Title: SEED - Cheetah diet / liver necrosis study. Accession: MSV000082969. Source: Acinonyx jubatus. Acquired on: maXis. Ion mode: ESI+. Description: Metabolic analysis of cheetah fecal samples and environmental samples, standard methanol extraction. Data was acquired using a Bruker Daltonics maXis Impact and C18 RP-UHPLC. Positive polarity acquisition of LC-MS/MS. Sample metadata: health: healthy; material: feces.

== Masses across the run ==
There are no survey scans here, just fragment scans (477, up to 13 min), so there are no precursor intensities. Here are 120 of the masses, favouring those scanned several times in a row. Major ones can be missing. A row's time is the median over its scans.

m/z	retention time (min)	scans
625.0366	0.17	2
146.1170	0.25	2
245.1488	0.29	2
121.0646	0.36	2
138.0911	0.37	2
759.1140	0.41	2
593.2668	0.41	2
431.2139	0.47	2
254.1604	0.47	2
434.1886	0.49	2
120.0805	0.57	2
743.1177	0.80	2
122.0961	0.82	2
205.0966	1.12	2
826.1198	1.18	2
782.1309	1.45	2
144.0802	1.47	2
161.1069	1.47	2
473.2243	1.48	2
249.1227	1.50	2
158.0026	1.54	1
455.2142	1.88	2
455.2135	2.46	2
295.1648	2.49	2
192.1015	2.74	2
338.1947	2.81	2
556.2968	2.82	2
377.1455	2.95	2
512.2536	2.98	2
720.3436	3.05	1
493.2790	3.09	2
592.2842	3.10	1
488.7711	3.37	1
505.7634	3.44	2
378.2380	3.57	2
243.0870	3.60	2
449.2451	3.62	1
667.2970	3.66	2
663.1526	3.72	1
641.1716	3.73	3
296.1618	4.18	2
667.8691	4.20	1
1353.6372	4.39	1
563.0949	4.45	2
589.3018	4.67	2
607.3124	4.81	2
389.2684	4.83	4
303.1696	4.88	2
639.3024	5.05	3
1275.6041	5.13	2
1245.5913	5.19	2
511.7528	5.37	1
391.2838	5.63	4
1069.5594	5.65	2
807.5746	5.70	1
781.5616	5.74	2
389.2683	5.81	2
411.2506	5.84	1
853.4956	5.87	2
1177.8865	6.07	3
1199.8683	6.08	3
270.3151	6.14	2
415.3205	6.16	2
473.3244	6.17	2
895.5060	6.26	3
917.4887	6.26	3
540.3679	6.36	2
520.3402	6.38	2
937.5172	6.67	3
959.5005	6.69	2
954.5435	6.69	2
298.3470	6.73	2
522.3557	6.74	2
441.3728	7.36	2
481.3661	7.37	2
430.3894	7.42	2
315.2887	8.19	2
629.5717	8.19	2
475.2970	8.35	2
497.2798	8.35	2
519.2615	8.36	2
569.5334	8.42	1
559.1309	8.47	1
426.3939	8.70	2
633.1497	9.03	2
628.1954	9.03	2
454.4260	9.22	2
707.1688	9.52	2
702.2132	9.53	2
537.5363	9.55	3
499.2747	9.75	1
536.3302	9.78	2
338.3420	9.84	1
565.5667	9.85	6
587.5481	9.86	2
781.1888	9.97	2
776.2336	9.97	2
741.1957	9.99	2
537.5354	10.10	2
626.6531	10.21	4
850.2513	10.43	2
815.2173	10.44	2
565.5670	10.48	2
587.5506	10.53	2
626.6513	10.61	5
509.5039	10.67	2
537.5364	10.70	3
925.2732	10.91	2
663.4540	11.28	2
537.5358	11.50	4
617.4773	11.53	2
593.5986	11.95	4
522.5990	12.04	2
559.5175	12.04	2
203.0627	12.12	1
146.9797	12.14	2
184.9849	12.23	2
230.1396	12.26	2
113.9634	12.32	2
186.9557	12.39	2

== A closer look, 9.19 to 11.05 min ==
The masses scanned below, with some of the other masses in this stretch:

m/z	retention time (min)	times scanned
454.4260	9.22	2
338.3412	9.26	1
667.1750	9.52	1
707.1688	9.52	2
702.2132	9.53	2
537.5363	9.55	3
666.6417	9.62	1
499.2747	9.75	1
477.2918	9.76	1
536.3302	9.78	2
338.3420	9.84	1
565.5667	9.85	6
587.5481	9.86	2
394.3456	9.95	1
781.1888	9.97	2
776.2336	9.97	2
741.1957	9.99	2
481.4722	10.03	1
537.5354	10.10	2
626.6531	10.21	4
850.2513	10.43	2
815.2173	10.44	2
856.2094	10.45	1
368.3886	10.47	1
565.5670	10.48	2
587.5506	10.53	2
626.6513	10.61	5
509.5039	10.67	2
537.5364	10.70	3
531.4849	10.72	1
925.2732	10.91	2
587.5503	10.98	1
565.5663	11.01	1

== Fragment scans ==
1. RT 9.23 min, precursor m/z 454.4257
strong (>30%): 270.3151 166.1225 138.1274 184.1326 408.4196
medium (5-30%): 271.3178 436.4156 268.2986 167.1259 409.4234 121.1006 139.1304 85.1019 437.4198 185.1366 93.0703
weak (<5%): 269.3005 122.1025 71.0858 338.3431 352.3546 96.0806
[M+H]+ of C28H55NO3; a weak lead is 10-(octadecylamino)-10-oxodecanoic acid, CCCCCCCCCCCCCCCCCCNC(=O)CCCCCCCCC(=O)O or something close to it. (p = 0.69). Class: Fatty Acyls.
Assigned peaks:
436.4156 C28H54NO2+ (loss of H2O)
408.4196 C27H54NO+ (loss of CH2O2)
270.3151 C18H40N+ (loss of C10H16O3)
268.2986 C18H38N+ (loss of C10H18O3)
184.1326 C10H18NO2+
166.1225 C10H16NO+
138.1274 C9H16N+
121.1006 C9H13+
93.0703 C7H9+
85.1019 C6H13+

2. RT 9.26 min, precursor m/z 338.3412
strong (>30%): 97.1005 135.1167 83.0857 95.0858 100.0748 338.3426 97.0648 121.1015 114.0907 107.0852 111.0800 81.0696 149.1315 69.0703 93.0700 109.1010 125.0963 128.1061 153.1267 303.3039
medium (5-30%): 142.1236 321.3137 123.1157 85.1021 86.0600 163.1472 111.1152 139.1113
Ion C22H44NO+, likely [M+H]+ of C22H43NO; structure open. (p = 0.95). Class: Fatty Acyls.
Assigned peaks:
338.3426 C22H44NO+ precursor
321.3137 C22H41O+ (loss of NH3)
303.3039 C22H39+ (loss of H2O + NH3)
163.1472 C12H19+
153.1267 C10H17O+ (loss of C12H27N)
149.1315 C11H17+
139.1113 C9H15O+ (loss of C13H29N)
135.1167 C10H15+
128.1061 C7H14NO+
125.0963 C8H13O+
123.1157 C9H15+
121.1015 C9H13+
114.0907 C6H12NO+
111.0800 C7H11O+
109.1010 C8H13+
107.0852 C8H11+
100.0748 C5H10NO+
97.1005 C7H13+
97.0648 C6H9O+
95.0858 C7H11+
93.0700 C7H9+
86.0600 C4H8NO+
83.0857 C6H11+
81.0696 C6H9+
69.0703 C5H9+

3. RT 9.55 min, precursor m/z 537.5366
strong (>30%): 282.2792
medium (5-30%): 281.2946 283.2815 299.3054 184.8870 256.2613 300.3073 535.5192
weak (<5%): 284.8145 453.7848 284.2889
[M+H]+ of C34H68N2O2; a weak lead is N-[2-(hexadecanoylamino)ethyl]hexadecanamide, CCCCCCCCCCCCCCCC(=O)NCCNC(=O)CCCCCCCCCCCCCCC or something close to it. (p = 0.67). Class: Fatty Acyls.
Assigned peaks:
299.3054 C18H39N2O+
282.2792 C18H36NO+
281.2946 C18H37N2+
256.2613 C16H34NO+

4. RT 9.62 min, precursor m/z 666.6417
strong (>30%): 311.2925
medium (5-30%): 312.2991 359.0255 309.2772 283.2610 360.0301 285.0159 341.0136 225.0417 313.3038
Best ion formula, uncertain: C42H84NO4+. (p = 0.64).
Assigned peaks:
311.2925 C20H39O2+
309.2772 C20H37O2+
283.2610 C18H35O2+

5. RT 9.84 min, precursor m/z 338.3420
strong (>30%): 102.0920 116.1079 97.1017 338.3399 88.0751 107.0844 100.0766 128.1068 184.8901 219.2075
Ion C22H44NO+, likely [M+H]+ of C22H43NO; structure open. This scan alone may not settle the call. (p = 0.75).
Assigned peaks:
338.3399 C22H44NO+ precursor
128.1068 C7H14NO+
107.0844 C8H11+
102.0920 C5H12NO+
97.1017 C7H13+
88.0751 C4H10NO+

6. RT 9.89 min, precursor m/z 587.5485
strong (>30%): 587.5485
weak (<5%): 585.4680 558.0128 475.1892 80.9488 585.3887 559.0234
Composition C36H72N2NaO2+; not identified further. This ion alone may not settle the call.

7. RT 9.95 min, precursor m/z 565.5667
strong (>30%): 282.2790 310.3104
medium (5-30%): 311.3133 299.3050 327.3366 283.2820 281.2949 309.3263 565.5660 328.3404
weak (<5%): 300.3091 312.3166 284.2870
Likely N-[2-(hexadecanoylamino)ethyl]octadecanamide, CCCCCCCCCCCCCCCCCC(=O)NCCNC(=O)CCCCCCCCCCCCCCC or a close isomer (C36H72N2O2, [M+H]+). (p = 0.73). Class: Fatty Acyls.
Assigned peaks:
565.5660 C36H73N2O2+ precursor
327.3366 C20H43N2O+
310.3104 C20H40NO+
309.3263 C20H41N2+
299.3050 C18H39N2O+
282.2790 C18H36NO+
281.2949 C18H37N2+

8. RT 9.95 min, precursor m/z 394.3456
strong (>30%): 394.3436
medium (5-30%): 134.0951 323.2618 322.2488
Likely DODPA, CC(C)(C)CC(C)(C)c1ccc(Nc2ccc(C(C)(C)CC(C)(C)C)cc2)cc1 (C28H43N, [M+H]+). (p = 0.70). Class: Benzene and substituted derivatives.
Chance of each structure for C28H43N [M+H]+:
DODPA, CC(C)(C)CC(C)(C)c1ccc(Nc2ccc(C(C)(C)CC(C)(C)C)cc2)cc1: 0.70
CCCCCC(C)(C)c1ccc(Nc2ccc(C(C)(C)CCCCC)cc2)cc1: 0.12
CCC(C)(C)C(C)(C)c1ccc(Nc2ccc(C(C)(C)C(C)(C)CC)cc2)cc1: 0.04
not listed: 0.14
Assigned peaks:
394.3436 C28H44N+ precursor
323.2618 C23H33N+•
134.0951 C9H12N+

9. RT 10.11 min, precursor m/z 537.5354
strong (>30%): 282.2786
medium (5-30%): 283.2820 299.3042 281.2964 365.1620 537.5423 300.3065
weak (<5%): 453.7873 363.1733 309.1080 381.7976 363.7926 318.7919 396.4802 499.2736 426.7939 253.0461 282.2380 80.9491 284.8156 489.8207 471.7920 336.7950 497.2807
Ion C34H69N2O2+, likely [M+H]+ of C34H68N2O2; structure open. This scan alone may not settle the call. (p = 0.71).
Chance of each structure for C34H68N2O2 [M+H]+:
N-[2-(hexadecanoylamino)ethyl]hexadecanamide, CCCCCCCCCCCCCCCC(=O)NCCNC(=O)CCCCCCCCCCCCCCC: 0.28
2-hexyl-N-[2-(2-hexyldecanoylamino)ethyl]decanamide, CCCCCCCCC(CCCCCC)C(=O)NCCNC(=O)C(CCCCCC)CCCCCCCC: 0.04
not listed: 0.68
Assigned peaks:
299.3042 C18H39N2O+
282.2786 C18H36NO+

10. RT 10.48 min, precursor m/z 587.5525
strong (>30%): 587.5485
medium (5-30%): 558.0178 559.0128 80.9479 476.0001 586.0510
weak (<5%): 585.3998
Reads as inorganic or metal-containing ion. This scan alone may not settle the call. (p = 0.70)

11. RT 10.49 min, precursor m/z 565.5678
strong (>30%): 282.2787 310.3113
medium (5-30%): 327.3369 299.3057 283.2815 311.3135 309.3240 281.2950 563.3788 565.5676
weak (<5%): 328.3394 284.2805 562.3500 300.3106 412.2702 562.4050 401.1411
Likely N-[2-(hexadecanoylamino)ethyl]octadecanamide, CCCCCCCCCCCCCCCCCC(=O)NCCNC(=O)CCCCCCCCCCCCCCC or a close isomer (C36H72N2O2, [M+H]+). (p = 0.73). Class: Fatty Acyls.
Assigned peaks:
565.5676 C36H73N2O2+ precursor
327.3369 C20H43N2O+
310.3113 C20H40NO+
309.3240 C20H41N2+
299.3057 C18H39N2O+
282.2787 C18H36NO+
281.2950 C18H37N2+

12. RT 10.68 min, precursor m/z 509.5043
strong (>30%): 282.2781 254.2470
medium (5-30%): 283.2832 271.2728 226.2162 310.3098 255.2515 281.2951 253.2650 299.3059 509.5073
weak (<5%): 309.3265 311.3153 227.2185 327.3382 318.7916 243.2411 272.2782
[M+H]+ of C32H64N2O2; a weak lead is N-[2-(tetradecanoylamino)ethyl]hexadecanamide, CCCCCCCCCCCCCCCC(=O)NCCNC(=O)CCCCCCCCCCCCC or something close to it. (p = 0.50). Class: Fatty Acyls.
Assigned peaks:
509.5073 C32H65N2O2+ precursor
310.3098 C20H40NO+ (loss of C12H25NO)
309.3265 C20H41N2+
299.3059 C18H39N2O+
282.2781 C18H36NO+
281.2951 C18H37N2+
271.2728 C16H35N2O+
254.2470 C16H32NO+
226.2162 C14H28NO+

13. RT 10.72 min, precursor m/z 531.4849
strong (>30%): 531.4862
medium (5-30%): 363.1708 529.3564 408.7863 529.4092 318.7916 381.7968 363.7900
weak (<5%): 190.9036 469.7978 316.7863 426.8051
Elutes with scan 12, and together they fit one molecule, C32H64N2O2, as [M+H]+ there and [M+Na]+ here. The ion is then C32H64N2NaO2+.

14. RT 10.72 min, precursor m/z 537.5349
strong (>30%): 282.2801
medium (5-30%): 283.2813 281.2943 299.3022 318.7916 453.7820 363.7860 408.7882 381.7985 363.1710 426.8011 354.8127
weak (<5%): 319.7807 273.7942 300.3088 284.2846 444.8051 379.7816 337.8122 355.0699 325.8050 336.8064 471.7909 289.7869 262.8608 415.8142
[M+H]+ of C34H68N2O2; a weak lead is N-[2-(hexadecanoylamino)ethyl]hexadecanamide, CCCCCCCCCCCCCCCC(=O)NCCNC(=O)CCCCCCCCCCCCCCC or something close to it. (p = 0.68). Class: Fatty Acyls. This scan alone may not settle the call.
Assigned peaks:
282.2801 C18H36NO+
281.2943 C18H37N2+

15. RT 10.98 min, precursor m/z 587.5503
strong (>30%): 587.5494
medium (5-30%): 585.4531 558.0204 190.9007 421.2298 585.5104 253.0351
Composition C36H72N2NaO2+; not identified further. This ion alone may not settle the call.

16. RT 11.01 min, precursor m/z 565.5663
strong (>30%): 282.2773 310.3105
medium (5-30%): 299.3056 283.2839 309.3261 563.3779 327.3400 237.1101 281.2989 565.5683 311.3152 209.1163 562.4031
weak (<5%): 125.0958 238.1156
Likely N-[2-(hexadecanoylamino)ethyl]octadecanamide, CCCCCCCCCCCCCCCCCC(=O)NCCNC(=O)CCCCCCCCCCCCCCC or a close isomer (C36H72N2O2, [M+H]+). (p = 0.73). Class: Fatty Acyls.
Assigned peaks:
565.5683 C36H73N2O2+ precursor
310.3105 C20H40NO+
309.3261 C20H41N2+
299.3056 C18H39N2O+
282.2773 C18H36NO+
125.0958 C8H13O+

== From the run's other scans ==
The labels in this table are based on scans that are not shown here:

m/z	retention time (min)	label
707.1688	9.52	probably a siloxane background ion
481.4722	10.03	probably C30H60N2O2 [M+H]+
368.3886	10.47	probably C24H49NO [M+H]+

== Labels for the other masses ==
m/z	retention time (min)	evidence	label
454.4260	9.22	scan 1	tentatively 10-(octadecylamino)-10-oxodecanoic acid or an isomer, C28H55NO3 [M+H]+, usually a lab contaminant
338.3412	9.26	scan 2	probably C22H43NO [M+H]+
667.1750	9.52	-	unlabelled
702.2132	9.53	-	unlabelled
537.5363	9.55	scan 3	tentatively N-[2-(hexadecanoylamino)ethyl]hexadecanamide or an isomer, C34H68N2O2 [M+H]+, usually a lab contaminant
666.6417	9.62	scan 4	tentatively C42H84NO4+
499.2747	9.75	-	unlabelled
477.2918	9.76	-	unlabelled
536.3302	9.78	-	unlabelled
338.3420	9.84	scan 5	probably C22H43NO [M+H]+
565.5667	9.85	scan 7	likely N-[2-(hexadecanoylamino)ethyl]octadecanamide or an isomer, C36H72N2O2 [M+H]+, usually a lab contaminant
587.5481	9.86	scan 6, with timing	probably [M+Na]+ of the molecule that gives 565.5667 (likely N-[2-(hexadecanoylamino)ethyl]octadecanamide or an isomer), usually a lab contaminant
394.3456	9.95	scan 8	likely DODPA, C28H43N [M+H]+, usually a lab contaminant
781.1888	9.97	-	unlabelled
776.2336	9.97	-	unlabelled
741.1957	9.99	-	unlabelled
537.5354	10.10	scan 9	probably C34H68N2O2 [M+H]+
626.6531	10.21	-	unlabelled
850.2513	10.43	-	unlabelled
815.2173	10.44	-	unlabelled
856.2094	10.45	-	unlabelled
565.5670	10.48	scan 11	likely N-[2-(hexadecanoylamino)ethyl]octadecanamide or an isomer, C36H72N2O2 [M+H]+, usually a lab contaminant
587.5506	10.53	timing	probably [M+Na]+ of the molecule that gives 565.5670 (likely N-[2-(hexadecanoylamino)ethyl]octadecanamide or an isomer), usually a lab contaminant
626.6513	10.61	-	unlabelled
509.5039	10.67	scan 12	tentatively N-[2-(tetradecanoylamino)ethyl]hexadecanamide or an isomer, C32H64N2O2 [M+H]+, usually a lab contaminant
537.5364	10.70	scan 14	tentatively N-[2-(hexadecanoylamino)ethyl]hexadecanamide or an isomer, C34H68N2O2 [M+H]+, usually a lab contaminant
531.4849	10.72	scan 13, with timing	probably [M+Na]+ of the molecule that gives 509.5039 (C32H64N2O2), usually a lab contaminant
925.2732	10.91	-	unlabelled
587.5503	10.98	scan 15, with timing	probably [M+Na]+ of the molecule that gives 565.5663 (likely N-[2-(hexadecanoylamino)ethyl]octadecanamide or an isomer), usually a lab contaminant
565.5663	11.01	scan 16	likely N-[2-(hexadecanoylamino)ethyl]octadecanamide or an isomer, C36H72N2O2 [M+H]+, usually a lab contaminant

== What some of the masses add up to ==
- At 9.85 min, 2 masses probably come from one molecule, likely N-[2-(hexadecanoylamino)ethyl]octadecanamide or an isomer (C36H72N2O2), usually a lab contaminant: 565.5667 [M+H]+ and 587.5481 [M+Na]+.
- At 10.48 min, 2 masses probably come from one molecule, likely N-[2-(hexadecanoylamino)ethyl]octadecanamide or an isomer (C36H72N2O2), usually a lab contaminant: 565.5670 [M+H]+ and 587.5506 [M+Na]+.
- At 10.67 min, 2 masses probably come from one molecule, tentatively N-[2-(tetradecanoylamino)ethyl]hexadecanamide or an isomer (C32H64N2O2), usually a lab contaminant: 509.5039 [M+H]+ and 531.4849 [M+Na]+.
- At 11.01 min, 2 masses probably come from one molecule, likely N-[2-(hexadecanoylamino)ethyl]octadecanamide or an isomer (C36H72N2O2), usually a lab contaminant: 565.5663 [M+H]+ and 587.5503 [M+Na]+.